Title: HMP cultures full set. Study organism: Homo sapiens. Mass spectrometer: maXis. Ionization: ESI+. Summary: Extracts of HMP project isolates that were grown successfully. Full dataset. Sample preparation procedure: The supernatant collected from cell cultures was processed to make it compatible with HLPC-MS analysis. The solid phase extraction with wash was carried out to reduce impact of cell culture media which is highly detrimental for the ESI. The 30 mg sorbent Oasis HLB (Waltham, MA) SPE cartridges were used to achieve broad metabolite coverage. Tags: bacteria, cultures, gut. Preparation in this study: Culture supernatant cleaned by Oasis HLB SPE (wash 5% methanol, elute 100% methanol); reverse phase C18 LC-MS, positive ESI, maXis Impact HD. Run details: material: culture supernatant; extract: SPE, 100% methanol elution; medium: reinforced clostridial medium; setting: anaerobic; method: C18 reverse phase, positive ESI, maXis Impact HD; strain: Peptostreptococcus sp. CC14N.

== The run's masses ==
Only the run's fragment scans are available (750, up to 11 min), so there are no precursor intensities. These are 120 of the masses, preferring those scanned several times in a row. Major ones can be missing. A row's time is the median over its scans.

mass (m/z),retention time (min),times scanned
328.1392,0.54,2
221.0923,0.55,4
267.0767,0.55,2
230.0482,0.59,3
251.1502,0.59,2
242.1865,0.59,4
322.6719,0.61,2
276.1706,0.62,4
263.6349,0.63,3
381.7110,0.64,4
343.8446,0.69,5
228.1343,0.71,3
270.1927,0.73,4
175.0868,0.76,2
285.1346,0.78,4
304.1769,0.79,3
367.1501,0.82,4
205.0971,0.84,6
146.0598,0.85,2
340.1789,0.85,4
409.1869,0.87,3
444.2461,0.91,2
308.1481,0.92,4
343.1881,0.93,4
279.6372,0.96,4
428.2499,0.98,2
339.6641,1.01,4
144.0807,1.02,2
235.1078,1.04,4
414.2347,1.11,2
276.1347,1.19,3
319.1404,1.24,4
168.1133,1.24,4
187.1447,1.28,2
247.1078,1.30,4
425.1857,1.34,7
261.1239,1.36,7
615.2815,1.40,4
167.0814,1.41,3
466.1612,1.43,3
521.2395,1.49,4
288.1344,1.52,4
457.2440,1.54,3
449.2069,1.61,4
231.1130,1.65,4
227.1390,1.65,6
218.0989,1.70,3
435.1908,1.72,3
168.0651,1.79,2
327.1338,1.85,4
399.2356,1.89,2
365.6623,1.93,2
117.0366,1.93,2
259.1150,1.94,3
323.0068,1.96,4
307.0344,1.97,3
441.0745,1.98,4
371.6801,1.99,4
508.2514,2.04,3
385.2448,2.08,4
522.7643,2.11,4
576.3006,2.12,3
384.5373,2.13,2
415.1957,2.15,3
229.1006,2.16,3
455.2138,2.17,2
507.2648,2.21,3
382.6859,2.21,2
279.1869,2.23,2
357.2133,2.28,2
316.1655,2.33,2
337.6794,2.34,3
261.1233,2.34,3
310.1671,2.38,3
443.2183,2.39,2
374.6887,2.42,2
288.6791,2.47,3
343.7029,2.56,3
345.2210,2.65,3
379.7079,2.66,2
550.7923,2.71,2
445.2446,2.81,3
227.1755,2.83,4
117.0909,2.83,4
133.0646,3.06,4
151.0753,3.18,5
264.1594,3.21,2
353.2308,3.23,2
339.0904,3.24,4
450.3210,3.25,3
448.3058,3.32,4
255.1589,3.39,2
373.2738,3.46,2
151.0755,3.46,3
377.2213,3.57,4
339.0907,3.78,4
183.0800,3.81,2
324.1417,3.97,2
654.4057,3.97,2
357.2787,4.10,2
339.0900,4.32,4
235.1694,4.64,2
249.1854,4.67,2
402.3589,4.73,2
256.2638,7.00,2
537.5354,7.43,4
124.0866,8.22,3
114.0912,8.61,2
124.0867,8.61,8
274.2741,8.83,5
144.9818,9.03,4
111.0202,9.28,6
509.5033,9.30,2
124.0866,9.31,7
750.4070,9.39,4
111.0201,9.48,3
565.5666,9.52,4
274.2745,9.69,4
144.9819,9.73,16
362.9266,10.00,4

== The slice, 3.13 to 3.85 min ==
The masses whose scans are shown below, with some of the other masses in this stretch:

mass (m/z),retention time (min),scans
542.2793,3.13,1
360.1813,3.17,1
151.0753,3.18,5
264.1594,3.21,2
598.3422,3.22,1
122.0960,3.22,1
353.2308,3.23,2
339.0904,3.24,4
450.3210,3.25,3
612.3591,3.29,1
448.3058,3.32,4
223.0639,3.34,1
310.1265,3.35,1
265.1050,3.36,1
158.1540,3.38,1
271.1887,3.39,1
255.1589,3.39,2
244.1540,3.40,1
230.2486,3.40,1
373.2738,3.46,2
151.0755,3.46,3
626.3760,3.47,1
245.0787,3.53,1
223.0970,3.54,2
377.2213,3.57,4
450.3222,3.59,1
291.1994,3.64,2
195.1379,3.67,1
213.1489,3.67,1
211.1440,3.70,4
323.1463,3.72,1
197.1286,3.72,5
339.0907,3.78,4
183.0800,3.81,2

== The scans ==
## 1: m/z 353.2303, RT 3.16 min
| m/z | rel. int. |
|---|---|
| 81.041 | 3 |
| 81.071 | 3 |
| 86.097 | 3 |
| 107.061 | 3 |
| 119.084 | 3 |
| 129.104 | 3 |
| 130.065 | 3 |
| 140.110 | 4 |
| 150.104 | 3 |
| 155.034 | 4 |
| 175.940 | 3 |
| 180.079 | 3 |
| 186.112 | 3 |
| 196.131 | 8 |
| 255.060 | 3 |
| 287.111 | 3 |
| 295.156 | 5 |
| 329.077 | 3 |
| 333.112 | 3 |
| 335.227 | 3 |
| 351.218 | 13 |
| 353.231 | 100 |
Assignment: By mass alone: 130.065 C9H8N+, 86.097 C5H12N+, 81.071 C6H9+.

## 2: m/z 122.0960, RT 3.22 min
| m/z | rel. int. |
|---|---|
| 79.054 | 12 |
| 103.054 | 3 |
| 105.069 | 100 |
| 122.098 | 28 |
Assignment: The ion is C8H12N+. Likely class: Benzene and substituted derivatives.
Annotated peaks: 79.054 C6H7+ (loss of C2H5N) | 105.069 C8H9+ (loss of NH3)

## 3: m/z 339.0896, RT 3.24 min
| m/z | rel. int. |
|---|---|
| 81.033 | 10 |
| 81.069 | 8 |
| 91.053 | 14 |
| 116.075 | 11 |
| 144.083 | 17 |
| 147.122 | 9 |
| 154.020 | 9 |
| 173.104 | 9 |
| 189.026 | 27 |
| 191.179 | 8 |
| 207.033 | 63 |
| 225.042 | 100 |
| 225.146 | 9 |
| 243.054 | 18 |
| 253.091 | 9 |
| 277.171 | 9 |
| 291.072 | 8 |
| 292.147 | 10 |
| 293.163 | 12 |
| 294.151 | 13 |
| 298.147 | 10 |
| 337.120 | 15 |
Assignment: By mass alone: 81.069 C6H9+.

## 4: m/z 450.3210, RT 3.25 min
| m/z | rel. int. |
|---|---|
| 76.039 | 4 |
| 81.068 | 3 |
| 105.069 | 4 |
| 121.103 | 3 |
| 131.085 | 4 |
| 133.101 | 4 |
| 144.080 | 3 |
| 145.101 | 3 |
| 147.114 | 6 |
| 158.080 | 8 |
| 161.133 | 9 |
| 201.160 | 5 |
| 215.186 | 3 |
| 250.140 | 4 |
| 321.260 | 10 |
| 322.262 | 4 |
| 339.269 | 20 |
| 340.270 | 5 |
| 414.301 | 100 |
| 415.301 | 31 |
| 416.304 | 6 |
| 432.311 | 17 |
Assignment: [M+H]+ of C26H43NO5: Glycoursodeoxycholic acid, CC(CCC(=O)NCC(=O)O)C1CCC2C3C(O)CC4CC(O)CCC4(C)C3CCC12C, or an isomer much like it. Likely class: Steroids and steroid derivatives.
Annotated peaks: 76.039 C2H6NO2+ | 105.069 C8H9+ | 133.101 C10H13+ | 158.080 C7H12NO3+ | 161.133 C12H17+ | 339.269 C24H35O+ | 414.301 C26H40NO3+ (loss of 2 H2O) | 432.311 C26H42NO4+ (loss of H2O)

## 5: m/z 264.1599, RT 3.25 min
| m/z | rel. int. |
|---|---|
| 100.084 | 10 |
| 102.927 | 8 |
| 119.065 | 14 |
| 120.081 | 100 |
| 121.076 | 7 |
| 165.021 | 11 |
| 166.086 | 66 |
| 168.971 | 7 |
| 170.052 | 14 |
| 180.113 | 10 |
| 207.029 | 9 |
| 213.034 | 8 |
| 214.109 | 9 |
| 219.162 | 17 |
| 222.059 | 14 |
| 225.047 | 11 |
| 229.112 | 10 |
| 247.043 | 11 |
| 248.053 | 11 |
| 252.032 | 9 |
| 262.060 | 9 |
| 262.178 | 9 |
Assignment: Tentatively Phe-C6:0, CCCCCC(=O)NC(Cc1ccccc1)C(=O)O or a related isomer (C15H21NO3, [M+H]+).
Annotated peaks: 120.081 C8H10N+ | 166.086 C9H12NO2+ (loss of C6H10O) | 219.162 C14H21NO+•
Structure candidates for C15H21NO3 [M+H]+, most likely first: Phe-C6:0, CCCCCC(=O)NC(Cc1ccccc1)C(=O)O (43%) | 2-(4-methylpentanoylamino)-3-phenylpropanoic acid, CC(C)CCC(=O)NC(Cc1ccccc1)C(=O)O (24%) | not listed (33%)

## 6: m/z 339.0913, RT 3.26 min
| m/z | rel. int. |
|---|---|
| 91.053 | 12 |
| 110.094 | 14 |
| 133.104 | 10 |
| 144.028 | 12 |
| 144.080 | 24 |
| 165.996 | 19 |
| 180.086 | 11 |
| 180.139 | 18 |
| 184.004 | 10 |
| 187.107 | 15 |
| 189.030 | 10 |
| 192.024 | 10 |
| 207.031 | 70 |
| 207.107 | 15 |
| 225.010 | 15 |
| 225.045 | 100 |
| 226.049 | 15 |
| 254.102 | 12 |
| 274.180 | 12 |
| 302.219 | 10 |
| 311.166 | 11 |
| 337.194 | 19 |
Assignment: Not annotated.

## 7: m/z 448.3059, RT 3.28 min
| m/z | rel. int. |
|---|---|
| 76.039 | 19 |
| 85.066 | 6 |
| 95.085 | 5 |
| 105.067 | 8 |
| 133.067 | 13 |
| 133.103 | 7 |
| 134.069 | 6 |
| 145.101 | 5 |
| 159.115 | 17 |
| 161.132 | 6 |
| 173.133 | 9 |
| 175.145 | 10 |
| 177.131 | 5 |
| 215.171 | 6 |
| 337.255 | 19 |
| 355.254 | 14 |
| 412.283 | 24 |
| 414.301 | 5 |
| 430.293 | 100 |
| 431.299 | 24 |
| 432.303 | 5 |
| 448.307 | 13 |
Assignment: The ion is C26H42NO5+. Likely class: Steroids and steroid derivatives.
Annotated peaks: 76.039 C2H6NO2+ | 85.066 C5H9O+ | 95.085 C7H11+ | 145.101 C11H13+ | 161.132 C12H17+ | 173.133 C13H17+ | 412.283 C26H38NO3+ (loss of 2 H2O) | 430.293 C26H40NO4+ (loss of H2O) | 448.307 C26H42NO5+ (precursor)

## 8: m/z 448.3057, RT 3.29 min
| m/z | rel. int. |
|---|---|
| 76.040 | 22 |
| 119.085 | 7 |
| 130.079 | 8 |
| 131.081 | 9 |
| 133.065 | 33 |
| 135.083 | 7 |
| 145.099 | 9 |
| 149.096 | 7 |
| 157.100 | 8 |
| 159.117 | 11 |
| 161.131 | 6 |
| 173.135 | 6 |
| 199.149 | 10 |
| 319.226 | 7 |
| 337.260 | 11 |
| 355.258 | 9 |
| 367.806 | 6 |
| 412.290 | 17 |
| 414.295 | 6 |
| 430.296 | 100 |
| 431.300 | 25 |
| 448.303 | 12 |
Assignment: The ion is C26H42NO5+. Likely class: Steroids and steroid derivatives.
Annotated peaks: 76.040 C2H6NO2+ | 119.085 C9H11+ | 133.065 C9H9O+ | 149.096 C10H13O+ | 157.100 C12H13+ | 159.117 C12H15+ | 199.149 C15H19+ | 319.226 C20H31O3+ | 337.260 C20H35NO3+• | 430.296 C26H40NO4+ (loss of H2O) | 448.303 C26H42NO5+ (precursor)
Structure candidates, most likely first: glycohyocholic acid, CC(CCC(=O)NCC(=O)O)C1CCC2C3C(O)C(O)C4CC(O)CCC4(C)C3CCC12C as [M+H-H2O]+ (7%) | 7-oxo-glycolithocholate, CC(CCC(=O)NCC(=O)O)C1CCC2C3C(=O)CC4CC(O)CCC4(C)C3CCC12C as [M+H]+ (6%) | not listed (87%)

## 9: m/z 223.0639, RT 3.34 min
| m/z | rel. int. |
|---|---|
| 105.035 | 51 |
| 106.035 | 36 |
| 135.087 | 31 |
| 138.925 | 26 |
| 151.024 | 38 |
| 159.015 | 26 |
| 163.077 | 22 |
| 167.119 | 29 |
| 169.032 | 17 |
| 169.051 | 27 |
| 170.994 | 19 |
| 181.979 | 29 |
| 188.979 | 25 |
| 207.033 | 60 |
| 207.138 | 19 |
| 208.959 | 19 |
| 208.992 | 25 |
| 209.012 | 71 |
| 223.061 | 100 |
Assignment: Likely siloxane background ion. This scan alone may not settle the call.

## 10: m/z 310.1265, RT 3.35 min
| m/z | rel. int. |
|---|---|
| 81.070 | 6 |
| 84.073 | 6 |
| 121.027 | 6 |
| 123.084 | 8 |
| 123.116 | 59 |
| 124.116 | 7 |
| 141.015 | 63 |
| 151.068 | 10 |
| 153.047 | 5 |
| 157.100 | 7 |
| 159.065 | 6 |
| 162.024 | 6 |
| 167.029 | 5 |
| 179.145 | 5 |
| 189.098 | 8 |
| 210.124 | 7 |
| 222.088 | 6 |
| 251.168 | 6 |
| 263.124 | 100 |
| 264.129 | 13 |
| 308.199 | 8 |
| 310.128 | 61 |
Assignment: Tentative composition C13H21NNaO6+.

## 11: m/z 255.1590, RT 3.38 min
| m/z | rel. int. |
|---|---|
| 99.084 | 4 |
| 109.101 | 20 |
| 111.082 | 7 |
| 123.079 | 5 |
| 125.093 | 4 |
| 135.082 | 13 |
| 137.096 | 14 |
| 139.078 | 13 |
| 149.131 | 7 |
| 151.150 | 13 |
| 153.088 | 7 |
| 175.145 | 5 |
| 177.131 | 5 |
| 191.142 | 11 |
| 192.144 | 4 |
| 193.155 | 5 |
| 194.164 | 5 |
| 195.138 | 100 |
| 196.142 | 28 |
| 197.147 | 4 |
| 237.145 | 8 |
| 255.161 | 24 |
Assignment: Ion C14H23O4+, likely [M+H]+ of C14H22O4; structure open.
Annotated peaks: 109.101 C8H13+ | 123.079 C8H11O+ | 137.096 C9H13O+ | 149.131 C11H17+ | 191.142 C13H19O+ (loss of CH2O2 + H2O) | 195.138 C12H19O2+ (loss of C2H4O2) | 255.161 C14H23O4+ (precursor)

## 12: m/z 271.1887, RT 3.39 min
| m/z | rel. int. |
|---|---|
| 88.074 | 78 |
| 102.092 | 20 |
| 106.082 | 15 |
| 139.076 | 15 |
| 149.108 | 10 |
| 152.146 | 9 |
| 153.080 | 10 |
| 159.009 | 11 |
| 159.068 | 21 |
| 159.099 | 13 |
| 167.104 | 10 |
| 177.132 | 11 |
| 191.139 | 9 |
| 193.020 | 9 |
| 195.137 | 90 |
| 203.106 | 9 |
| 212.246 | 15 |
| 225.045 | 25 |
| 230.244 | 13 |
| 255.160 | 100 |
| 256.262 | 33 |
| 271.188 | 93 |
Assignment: No annotation.

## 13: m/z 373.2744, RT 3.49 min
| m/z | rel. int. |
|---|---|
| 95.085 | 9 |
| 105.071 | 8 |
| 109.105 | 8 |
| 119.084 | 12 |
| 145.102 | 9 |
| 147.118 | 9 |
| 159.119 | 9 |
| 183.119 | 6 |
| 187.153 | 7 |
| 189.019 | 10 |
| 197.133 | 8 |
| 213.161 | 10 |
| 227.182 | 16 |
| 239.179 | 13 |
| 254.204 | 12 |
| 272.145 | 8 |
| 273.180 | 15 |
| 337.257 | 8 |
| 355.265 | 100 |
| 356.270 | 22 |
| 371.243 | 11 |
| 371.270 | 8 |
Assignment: The ion is C24H37O3+.
Annotated peaks: 95.085 C7H11+ | 197.133 C15H17+ | 239.179 C18H23+ | 254.204 C19H26+• | 355.265 C24H35O2+ (loss of H2O)

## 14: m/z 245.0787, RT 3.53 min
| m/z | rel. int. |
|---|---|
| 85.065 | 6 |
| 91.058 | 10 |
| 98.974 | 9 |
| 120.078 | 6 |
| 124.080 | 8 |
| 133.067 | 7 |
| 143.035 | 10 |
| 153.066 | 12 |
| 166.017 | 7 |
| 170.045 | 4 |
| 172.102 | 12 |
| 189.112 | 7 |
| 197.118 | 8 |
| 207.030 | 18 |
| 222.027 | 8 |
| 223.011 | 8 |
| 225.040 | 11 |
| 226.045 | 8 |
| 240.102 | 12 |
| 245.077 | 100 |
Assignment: Tentative composition C12H14NaO4+. This scan alone may not settle the call.

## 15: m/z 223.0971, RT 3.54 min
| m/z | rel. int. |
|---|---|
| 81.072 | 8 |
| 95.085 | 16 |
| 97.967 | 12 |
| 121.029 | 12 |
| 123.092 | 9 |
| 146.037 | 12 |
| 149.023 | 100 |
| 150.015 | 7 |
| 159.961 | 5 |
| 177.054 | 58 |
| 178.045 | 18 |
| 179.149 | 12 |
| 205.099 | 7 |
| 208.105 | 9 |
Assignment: [M+H]+ of C12H14O4, probably Diethyl phthalate, CCOC(=O)c1ccccc1C(=O)OCC. Likely class: Benzene and substituted derivatives.
Annotated peaks: 95.085 C7H11+ | 121.029 C7H5O2+ | 146.037 C9H6O2+• | 149.023 C8H5O3+ (loss of C4H10O) | 177.054 C10H9O3+ (loss of C2H6O)
Structure candidates for C12H14O4 [M+H]+, most likely first: Diethyl phthalate, CCOC(=O)c1ccccc1C(=O)OCC (89%) | not listed (11%)

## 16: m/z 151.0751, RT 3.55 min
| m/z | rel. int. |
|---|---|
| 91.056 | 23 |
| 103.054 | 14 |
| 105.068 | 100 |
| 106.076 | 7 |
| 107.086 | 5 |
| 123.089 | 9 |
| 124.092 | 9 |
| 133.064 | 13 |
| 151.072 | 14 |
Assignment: Tentative composition C9H11O2+. May be an in-source fragment.

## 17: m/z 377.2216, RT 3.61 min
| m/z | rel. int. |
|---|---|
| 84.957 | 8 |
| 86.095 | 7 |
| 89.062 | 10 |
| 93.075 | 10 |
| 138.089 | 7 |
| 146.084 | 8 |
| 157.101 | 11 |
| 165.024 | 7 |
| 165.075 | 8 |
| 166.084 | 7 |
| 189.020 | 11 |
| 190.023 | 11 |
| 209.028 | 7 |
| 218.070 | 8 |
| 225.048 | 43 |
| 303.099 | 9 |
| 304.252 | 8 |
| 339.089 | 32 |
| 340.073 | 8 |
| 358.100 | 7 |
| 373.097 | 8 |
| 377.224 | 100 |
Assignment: By mass alone: 157.101 C12H13+, 86.095 C5H12N+.

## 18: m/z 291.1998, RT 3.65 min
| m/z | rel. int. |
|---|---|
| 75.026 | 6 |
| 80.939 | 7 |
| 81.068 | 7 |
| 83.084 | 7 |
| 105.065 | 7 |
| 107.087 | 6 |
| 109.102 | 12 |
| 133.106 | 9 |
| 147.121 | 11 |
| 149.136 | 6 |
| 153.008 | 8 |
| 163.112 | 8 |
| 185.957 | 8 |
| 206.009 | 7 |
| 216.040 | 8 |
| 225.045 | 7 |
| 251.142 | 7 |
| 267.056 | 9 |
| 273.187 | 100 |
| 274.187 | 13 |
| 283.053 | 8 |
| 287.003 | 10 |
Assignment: Neutral losses: H2O to 273.187. By mass alone: 83.084 C6H11+.

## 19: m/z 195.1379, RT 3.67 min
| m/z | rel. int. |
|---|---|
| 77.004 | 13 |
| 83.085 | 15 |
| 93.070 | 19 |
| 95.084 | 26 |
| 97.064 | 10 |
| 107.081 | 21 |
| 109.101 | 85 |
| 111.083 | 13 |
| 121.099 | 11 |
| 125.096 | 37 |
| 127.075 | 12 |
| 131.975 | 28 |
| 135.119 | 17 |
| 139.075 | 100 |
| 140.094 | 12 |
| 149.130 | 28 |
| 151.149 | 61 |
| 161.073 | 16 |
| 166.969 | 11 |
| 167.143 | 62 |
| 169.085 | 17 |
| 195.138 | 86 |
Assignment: Ion C12H19O2+, likely [M+H]+ of C12H18O2; structure open.
Annotated peaks: 83.085 C6H11+ | 93.070 C7H9+ | 97.064 C6H9O+ (loss of C6H10O) | 109.101 C8H13+ (loss of C4H6O2) | 125.096 C8H13O+ (loss of C4H6O) | 127.075 C7H11O2+ (loss of C5H8) | 139.075 C8H11O2+ (loss of C4H8) | 151.149 C11H19+ (loss of CO2) | 167.143 C11H19O+ (loss of CO) | 195.138 C12H19O2+ (precursor)

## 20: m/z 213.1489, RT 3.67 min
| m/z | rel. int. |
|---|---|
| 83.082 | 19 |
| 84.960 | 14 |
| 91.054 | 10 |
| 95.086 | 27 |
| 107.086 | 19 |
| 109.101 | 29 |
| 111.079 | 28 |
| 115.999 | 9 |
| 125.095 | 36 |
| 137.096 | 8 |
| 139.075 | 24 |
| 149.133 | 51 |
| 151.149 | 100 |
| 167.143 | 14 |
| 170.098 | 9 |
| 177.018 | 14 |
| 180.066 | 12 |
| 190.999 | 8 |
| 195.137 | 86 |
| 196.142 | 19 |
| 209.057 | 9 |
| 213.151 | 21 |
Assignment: Ion C12H21O3+, likely [M+H]+ of C12H20O3; structure open.
Annotated peaks: 91.054 C7H7+ | 95.086 C7H11+ | 107.086 C8H11+ | 109.101 C8H13+ | 111.079 C7H11O+ | 125.095 C8H13O+ (loss of C4H8O2) | 137.096 C9H13O+ (loss of C3H8O2) | 139.075 C8H11O2+ (loss of C4H10O) | 149.133 C11H17+ (loss of CH2O2 + H2O) | 167.143 C11H19O+ (loss of CH2O2) | 195.137 C12H19O2+ (loss of H2O)

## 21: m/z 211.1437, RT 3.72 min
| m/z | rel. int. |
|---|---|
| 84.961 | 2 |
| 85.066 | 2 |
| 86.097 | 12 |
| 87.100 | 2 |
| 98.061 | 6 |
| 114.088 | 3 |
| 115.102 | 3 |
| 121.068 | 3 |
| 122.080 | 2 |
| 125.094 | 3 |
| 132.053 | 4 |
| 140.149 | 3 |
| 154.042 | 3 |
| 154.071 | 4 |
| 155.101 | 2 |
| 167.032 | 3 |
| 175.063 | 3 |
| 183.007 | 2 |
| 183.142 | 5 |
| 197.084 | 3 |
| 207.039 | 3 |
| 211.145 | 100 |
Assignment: Ion C11H19N2O2+, likely [M+H]+ of C11H18N2O2; structure open.

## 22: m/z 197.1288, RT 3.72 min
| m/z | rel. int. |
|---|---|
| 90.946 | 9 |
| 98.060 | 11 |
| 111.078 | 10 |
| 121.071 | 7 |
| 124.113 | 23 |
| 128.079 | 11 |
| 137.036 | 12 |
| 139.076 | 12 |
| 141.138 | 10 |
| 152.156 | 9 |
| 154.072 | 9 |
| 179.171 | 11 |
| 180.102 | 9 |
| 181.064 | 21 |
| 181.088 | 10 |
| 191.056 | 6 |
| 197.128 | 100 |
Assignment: Tentative composition C10H17N2O2+.

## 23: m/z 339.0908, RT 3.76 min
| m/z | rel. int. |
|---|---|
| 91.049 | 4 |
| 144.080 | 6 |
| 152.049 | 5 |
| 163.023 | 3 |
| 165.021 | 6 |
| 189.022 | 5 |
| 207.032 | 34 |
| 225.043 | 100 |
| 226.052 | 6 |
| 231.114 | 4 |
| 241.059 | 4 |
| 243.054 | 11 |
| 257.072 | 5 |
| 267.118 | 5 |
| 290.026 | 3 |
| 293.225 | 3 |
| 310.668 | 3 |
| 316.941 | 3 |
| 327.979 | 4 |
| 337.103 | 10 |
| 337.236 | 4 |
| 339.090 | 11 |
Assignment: Likely siloxane background ion.

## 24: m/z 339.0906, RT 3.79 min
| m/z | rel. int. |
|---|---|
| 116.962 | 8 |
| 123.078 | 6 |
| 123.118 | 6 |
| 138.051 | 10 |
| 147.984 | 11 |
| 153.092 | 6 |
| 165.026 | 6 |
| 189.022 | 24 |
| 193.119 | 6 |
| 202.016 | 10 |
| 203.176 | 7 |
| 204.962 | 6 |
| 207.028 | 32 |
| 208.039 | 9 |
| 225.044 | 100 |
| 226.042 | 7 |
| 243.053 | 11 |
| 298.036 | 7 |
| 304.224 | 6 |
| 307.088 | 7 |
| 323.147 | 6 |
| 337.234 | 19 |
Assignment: Likely siloxane background ion. This scan alone may not settle the call.

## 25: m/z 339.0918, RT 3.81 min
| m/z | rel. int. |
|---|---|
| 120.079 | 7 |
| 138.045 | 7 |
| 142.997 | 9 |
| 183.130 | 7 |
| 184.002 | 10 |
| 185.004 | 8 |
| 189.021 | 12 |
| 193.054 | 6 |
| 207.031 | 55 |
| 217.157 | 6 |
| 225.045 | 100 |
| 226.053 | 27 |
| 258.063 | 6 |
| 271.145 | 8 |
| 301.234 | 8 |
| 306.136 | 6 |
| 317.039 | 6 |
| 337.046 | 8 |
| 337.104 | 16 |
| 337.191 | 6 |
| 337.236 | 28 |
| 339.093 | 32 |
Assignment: Likely siloxane background ion. This scan alone may not settle the call.

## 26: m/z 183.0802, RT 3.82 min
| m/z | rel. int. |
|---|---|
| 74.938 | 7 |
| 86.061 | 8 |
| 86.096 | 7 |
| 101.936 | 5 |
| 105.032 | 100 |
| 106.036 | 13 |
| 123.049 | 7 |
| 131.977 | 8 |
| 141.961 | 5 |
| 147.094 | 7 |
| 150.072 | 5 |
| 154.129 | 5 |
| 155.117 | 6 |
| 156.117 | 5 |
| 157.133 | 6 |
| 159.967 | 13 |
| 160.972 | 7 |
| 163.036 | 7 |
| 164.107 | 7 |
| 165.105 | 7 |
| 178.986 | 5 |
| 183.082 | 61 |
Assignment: Neutral losses: C6H6 to 105.032. By mass alone: 86.096 C5H12N+. Formula candidates: C13H11O+ 0.38.

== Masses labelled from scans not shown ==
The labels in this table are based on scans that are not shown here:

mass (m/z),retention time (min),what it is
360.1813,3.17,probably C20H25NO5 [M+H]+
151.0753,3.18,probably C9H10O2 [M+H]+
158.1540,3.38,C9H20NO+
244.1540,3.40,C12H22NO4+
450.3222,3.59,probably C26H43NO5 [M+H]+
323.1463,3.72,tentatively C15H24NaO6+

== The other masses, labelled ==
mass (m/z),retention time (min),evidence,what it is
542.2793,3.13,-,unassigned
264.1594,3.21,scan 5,"tentatively Phe-C6:0 or an isomer, C15H21NO3 [M+H]+"
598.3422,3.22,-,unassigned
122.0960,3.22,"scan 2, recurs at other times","C8H12N+ (perhaps background, or a peak's tail)"
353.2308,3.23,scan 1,unassigned
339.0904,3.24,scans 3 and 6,unassigned
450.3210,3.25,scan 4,"Glycoursodeoxycholic acid or an isomer, C26H43NO5 [M+H]+"
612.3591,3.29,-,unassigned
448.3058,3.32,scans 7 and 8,C26H42NO5+
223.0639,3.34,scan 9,probably a siloxane background ion
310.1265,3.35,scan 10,tentatively C13H21NNaO6+
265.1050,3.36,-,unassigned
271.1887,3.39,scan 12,unassigned
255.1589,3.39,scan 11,probably C14H22O4 [M+H]+
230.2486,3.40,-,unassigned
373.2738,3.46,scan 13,C24H37O3+
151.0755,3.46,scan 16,tentatively C9H11O2+
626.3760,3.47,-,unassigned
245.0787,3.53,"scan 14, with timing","probably [M+Na]+ of the molecule that gives 223.0970 (likely Diethyl phthalate), usually a lab contaminant"
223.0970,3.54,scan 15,"likely Diethyl phthalate, C12H14O4 [M+H]+, usually a lab contaminant"
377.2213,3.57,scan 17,unassigned
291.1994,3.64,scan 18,unassigned
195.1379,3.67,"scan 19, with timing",probably [M+H-H2O]+ of the molecule that gives 213.1489 (C12H20O3)
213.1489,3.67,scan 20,probably C12H20O3 [M+H]+
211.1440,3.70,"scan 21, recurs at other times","probably C11H18N2O2 [M+H]+ (perhaps background, or a peak's tail)"
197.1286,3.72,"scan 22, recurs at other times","tentatively C10H17N2O2+ (perhaps background, or a peak's tail)"
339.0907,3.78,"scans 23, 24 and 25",probably a siloxane background ion
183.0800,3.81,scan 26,unassigned

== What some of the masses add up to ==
- At 3.54 min, 2 masses probably come from one molecule, likely Diethyl phthalate (C12H14O4), usually a lab contaminant: 223.0970 [M+H]+ and 245.0787 [M+Na]+.
- At 3.67 min, 2 masses probably come from one molecule, C12H20O3: 213.1489 [M+H]+ and 195.1379 [M+H-H2O]+.